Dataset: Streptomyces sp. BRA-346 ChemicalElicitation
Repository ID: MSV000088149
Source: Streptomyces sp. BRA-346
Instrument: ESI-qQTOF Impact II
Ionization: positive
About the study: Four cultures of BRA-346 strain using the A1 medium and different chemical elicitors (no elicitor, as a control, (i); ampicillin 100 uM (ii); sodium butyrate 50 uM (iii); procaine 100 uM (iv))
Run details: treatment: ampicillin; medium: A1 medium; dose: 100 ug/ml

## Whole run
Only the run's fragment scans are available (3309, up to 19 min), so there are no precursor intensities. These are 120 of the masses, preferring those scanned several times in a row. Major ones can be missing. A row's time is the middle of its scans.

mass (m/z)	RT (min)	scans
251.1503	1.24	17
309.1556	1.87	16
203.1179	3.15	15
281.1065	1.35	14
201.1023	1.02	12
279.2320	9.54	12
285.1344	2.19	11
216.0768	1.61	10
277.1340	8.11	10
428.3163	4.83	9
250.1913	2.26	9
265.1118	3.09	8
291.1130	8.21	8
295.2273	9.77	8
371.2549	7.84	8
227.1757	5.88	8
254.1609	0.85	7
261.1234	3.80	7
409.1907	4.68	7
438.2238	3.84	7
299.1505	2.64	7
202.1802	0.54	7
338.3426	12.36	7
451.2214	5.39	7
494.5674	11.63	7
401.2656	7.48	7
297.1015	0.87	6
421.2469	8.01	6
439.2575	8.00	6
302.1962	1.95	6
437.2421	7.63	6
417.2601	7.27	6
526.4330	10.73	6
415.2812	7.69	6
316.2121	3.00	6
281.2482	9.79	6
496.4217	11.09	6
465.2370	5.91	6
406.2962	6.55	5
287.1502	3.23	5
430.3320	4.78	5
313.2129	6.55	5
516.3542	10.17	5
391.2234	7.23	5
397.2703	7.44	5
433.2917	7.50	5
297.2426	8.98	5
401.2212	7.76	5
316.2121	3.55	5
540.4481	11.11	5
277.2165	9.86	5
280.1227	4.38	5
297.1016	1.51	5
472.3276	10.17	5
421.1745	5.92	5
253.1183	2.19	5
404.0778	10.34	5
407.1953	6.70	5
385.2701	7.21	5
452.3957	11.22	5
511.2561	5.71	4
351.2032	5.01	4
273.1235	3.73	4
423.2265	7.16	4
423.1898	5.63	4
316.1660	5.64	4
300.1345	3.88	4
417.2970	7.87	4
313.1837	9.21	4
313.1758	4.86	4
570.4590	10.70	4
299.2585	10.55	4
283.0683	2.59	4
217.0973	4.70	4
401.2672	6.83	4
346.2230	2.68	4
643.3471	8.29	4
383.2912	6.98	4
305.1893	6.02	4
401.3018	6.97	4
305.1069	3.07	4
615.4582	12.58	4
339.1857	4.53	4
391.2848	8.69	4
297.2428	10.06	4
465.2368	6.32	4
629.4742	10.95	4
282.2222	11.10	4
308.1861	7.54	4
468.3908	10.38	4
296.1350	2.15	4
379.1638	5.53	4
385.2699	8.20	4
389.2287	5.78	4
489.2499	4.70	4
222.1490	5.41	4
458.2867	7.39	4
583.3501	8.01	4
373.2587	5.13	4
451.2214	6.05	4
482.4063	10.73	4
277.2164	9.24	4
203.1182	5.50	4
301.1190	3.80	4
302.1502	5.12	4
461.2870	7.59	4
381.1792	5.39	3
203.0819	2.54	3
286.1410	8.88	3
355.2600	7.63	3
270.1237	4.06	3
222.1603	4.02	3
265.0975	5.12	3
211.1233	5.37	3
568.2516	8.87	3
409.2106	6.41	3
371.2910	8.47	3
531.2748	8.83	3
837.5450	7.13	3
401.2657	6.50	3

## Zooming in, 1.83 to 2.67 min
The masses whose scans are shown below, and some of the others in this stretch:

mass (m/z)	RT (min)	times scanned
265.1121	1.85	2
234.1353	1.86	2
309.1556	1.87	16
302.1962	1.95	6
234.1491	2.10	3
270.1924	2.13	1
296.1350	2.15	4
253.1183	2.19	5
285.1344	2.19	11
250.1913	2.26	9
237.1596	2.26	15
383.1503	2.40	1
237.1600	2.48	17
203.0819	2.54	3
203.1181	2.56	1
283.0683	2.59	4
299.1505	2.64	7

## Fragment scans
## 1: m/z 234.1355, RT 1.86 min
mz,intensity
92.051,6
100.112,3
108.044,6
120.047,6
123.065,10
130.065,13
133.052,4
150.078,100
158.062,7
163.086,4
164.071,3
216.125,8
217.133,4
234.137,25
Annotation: C11H16N5O+; most likely C11H15N5O as [M+H]+. No structure assigned.
Assigned peaks: 92.051 C6H6N+; 130.065 C9H8N+; 150.078 C6H8N5+ loss of C5H8O; 216.125 C11H14N5+ loss of H2O; 234.137 C11H16N5O+ (precursor)
Chance of each structure for C11H15N5O [M+H]+: N-methyl-9-[(5R)-5-methyloxolan-2-yl]purin-6-amine, CNc1ncnc2c1ncn2C1CCC(C)O1 (0.06); N-methyl-9-(oxan-2-yl)purin-6-amine, CNc1ncnc2c1ncn2C1CCCCO1 (0.04); other (0.90)

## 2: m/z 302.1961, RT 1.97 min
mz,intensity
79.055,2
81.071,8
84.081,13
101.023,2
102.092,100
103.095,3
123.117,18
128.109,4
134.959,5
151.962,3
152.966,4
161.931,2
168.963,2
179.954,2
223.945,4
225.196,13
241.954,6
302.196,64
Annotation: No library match. Ranked ion formulas (unconfirmed): C15H28NO5+, score 0.36. Small ions: 123.117 C9H15+, 84.081 C5H10N+, 81.071 C6H9+.

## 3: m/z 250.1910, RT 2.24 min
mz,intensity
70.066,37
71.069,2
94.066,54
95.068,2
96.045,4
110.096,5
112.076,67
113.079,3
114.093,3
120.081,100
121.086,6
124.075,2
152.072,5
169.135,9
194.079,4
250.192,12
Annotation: C14H24N3O+; most likely C14H23N3O as [M+H]+. No structure assigned.
Assigned peaks: 70.066 C4H8N+; 94.066 C6H8N+; 110.096 C7H12N+; 112.076 C6H10NO+; 120.081 C8H10N+; 169.135 C9H17N2O+ loss of C5H7N; 250.192 C14H24N3O+ (precursor)

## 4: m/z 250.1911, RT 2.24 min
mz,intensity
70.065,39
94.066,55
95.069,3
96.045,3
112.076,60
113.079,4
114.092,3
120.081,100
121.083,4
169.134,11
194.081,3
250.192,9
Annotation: C14H24N3O+; most likely C14H23N3O as [M+H]+. No structure assigned.
Assigned peaks: 70.065 C4H8N+; 94.066 C6H8N+; 112.076 C6H10NO+; 120.081 C8H10N+; 169.134 C9H17N2O+ loss of C5H7N; 250.192 C14H24N3O+ (precursor)

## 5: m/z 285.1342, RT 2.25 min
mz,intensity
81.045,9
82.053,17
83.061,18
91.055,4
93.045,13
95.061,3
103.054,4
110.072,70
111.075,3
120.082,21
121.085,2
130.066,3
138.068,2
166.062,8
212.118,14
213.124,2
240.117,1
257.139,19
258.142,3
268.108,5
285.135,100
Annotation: [M+H]+ of C15H16N4O2; probably CYCLO(-HIS-PHE), O=C1NC(Cc2cnc[nH]2)C(=O)NC1Cc1ccccc1 or a near isomer. Class: Carboxylic acids and derivatives.
Assigned peaks: 81.045 C4H5N2+; 83.061 C4H7N2+; 91.055 C7H7+; 93.045 C5H5N2+; 103.054 C8H7+; 110.072 C5H8N3+; 120.082 C8H10N+; 130.066 C9H8N+; 166.062 C7H8N3O2+; 212.118 C13H14N3+ loss of C2H3NO2; 268.108 C15H14N3O2+ loss of NH3; 285.135 C15H17N4O2+ (precursor)

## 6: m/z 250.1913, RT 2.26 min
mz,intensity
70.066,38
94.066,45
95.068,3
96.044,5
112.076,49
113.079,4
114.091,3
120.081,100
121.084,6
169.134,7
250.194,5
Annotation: C14H24N3O+; most likely C14H23N3O as [M+H]+. No structure assigned.
Assigned peaks: 70.066 C4H8N+; 94.066 C6H8N+; 96.044 C5H6NO+; 112.076 C6H10NO+; 120.081 C8H10N+; 169.134 C9H17N2O+ loss of C5H7N; 250.194 C14H24N3O+ (precursor)

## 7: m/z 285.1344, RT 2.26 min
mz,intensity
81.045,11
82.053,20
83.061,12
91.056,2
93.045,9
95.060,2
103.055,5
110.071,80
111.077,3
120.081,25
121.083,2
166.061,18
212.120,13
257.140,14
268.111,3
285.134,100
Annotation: [M+H]+ of C15H16N4O2; probably CYCLO(-HIS-PHE), O=C1NC(Cc2cnc[nH]2)C(=O)NC1Cc1ccccc1 or a near isomer. Class: Carboxylic acids and derivatives.
Assigned peaks: 81.045 C4H5N2+; 83.061 C4H7N2+; 93.045 C5H5N2+; 103.055 C8H7+; 110.071 C5H8N3+; 120.081 C8H10N+; 166.061 C7H8N3O2+; 212.120 C13H14N3+ loss of C2H3NO2; 257.140 C14H17N4O+ loss of CO; 285.134 C15H17N4O2+ (precursor)

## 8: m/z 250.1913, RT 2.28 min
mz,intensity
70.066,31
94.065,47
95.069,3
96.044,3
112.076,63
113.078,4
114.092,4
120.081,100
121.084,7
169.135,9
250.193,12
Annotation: C14H24N3O+; most likely C14H23N3O as [M+H]+. No structure assigned.
Assigned peaks: 70.066 C4H8N+; 94.065 C6H8N+; 112.076 C6H10NO+; 114.092 C6H12NO+; 120.081 C8H10N+; 169.135 C9H17N2O+ loss of C5H7N; 250.193 C14H24N3O+ (precursor)

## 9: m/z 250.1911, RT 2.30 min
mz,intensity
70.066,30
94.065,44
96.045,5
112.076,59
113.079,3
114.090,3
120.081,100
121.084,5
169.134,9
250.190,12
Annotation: C14H24N3O+; most likely C14H23N3O as [M+H]+. No structure assigned.
Assigned peaks: 70.066 C4H8N+; 94.065 C6H8N+; 96.045 C5H6NO+; 112.076 C6H10NO+; 120.081 C8H10N+; 169.134 C9H17N2O+ loss of C5H7N; 250.190 C14H24N3O+ (precursor)

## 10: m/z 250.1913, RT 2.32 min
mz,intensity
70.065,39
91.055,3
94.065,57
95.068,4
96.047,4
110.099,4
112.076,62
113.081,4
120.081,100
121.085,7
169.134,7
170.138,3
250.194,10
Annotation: C14H24N3O+; most likely C14H23N3O as [M+H]+. No structure assigned.
Assigned peaks: 70.065 C4H8N+; 94.065 C6H8N+; 112.076 C6H10NO+; 120.081 C8H10N+; 169.134 C9H17N2O+ loss of C5H7N; 250.194 C14H24N3O+ (precursor)

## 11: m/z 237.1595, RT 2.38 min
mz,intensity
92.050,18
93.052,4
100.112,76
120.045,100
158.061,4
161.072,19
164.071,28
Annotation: Likely Procaine, CCN(CC)CCOC(=O)c1ccc(N)cc1 (C13H20N2O2, [M+H]+).
Assigned peaks: 92.050 C6H6N+; 100.112 C6H14N+; 120.045 C7H6NO+; 164.071 C9H10NO2+ loss of C4H11N
Chance of each structure for C13H20N2O2 [M+H]+: Procaine, CCN(CC)CCOC(=O)c1ccc(N)cc1 (0.88); Metabutethamine, CC(C)CNCCOC(=O)c1cccc(N)c1 (0.04); other (0.08)

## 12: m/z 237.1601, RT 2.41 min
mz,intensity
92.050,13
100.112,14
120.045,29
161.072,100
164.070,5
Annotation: The ion is C13H21N2O2+. Some main peaks are unassigned, so the spectrum may be mixed.

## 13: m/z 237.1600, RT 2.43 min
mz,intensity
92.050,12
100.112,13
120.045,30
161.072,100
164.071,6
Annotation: The ion is C13H21N2O2+. Some main peaks are unassigned, so the spectrum may be mixed.

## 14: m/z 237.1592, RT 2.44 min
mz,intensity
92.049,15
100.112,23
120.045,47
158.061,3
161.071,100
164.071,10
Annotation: The ion is C13H21N2O2+. Some main peaks are unassigned, so the spectrum may be mixed.

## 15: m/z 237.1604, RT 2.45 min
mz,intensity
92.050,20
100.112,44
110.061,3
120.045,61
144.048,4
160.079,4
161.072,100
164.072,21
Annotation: The ion is C13H21N2O2+.
Assigned peaks: 92.050 C6H6N+; 100.112 C6H14N+; 120.045 C7H6NO+; 164.072 C9H10NO2+ loss of C4H11N

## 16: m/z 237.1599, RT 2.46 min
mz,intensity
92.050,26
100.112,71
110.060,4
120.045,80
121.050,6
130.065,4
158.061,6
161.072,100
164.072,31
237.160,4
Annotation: The ion is C13H21N2O2+.
Assigned peaks: 92.050 C6H6N+; 100.112 C6H14N+; 120.045 C7H6NO+; 130.065 C9H8N+; 164.072 C9H10NO2+ loss of C4H11N; 237.160 C13H21N2O2+ (precursor)

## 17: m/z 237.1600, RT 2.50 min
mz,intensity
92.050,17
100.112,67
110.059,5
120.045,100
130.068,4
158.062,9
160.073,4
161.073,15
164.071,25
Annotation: Likely Procaine, CCN(CC)CCOC(=O)c1ccc(N)cc1 (C13H20N2O2, [M+H]+). Class: Benzene and substituted derivatives.
Assigned peaks: 92.050 C6H6N+; 100.112 C6H14N+; 120.045 C7H6NO+; 164.071 C9H10NO2+ loss of C4H11N
Chance of each structure for C13H20N2O2 [M+H]+: Procaine, CCN(CC)CCOC(=O)c1ccc(N)cc1 (0.87); Metabutethamine, CC(C)CNCCOC(=O)c1cccc(N)c1 (0.04); other (0.09)

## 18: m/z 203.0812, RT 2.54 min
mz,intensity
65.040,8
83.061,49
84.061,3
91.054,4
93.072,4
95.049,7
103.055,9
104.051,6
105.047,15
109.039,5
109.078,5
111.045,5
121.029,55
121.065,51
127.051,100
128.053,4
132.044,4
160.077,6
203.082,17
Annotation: C11H11N2O2+; most likely C11H10N2O2 as [M+H]+. No structure assigned.
Assigned peaks: 83.061 C4H7N2+; 91.054 C7H7+; 95.049 C6H7O+; 103.055 C8H7+; 111.045 C6H7O2+ loss of C5H4N2; 121.029 C7H5O2+ loss of C4H6N2; 121.065 C8H9O+ loss of C3H2N2O; 127.051 C5H7N2O2+ loss of C6H4; 160.077 C10H10NO+ loss of HNCO; 203.082 C11H11N2O2+ (precursor)
Chance of each structure for C11H10N2O2 [M+H]+: (4-hydroxyphenyl)-(1-methylimidazol-2-yl)methanone, Cn1ccnc1C(=O)c1ccc(O)cc1 (0.19); 3-(furan-2-yl)-1-(1-methylimidazol-2-yl)prop-2-en-1-one, Cn1ccnc1C(=O)C=Cc1ccco1 (0.09); Cn1ccnc1C(=O)c1ccccc1O (in silico) (0.04); other (0.68)

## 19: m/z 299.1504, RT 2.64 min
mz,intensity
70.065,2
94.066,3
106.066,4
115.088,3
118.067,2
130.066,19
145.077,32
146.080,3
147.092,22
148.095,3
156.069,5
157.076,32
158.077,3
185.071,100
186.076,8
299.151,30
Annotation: Ion formula probably C16H19N4O2+.
Assigned peaks: 106.066 C7H8N+; 130.066 C9H8N+; 145.077 C9H9N2+; 147.092 C9H11N2+; 157.076 C10H9N2+; 185.071 C11H9N2O+; 299.151 C16H19N4O2+ (precursor)

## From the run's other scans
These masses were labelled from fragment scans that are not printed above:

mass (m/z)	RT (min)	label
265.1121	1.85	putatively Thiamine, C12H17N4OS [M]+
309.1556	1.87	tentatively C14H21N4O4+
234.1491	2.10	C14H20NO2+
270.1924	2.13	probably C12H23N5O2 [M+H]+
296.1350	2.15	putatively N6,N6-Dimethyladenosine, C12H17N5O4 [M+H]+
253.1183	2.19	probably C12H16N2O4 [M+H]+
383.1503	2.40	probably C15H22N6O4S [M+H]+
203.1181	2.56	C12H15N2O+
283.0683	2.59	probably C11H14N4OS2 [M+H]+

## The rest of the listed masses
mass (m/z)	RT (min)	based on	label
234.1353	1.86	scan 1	probably C11H15N5O [M+H]+
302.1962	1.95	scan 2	unassigned
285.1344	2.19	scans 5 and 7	likely CYCLO(-HIS-PHE) or an isomer, C15H16N4O2 [M+H]+
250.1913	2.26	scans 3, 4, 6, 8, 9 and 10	probably C14H23N3O [M+H]+
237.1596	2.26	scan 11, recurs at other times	likely Procaine, C13H20N2O2 [M+H]+ (perhaps background, or a peak's tail)
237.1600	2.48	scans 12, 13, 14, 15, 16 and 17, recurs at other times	likely Procaine, C13H20N2O2 [M+H]+ (perhaps background, or a peak's tail)
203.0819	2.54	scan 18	probably C11H10N2O2 [M+H]+
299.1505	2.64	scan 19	tentatively C16H19N4O2+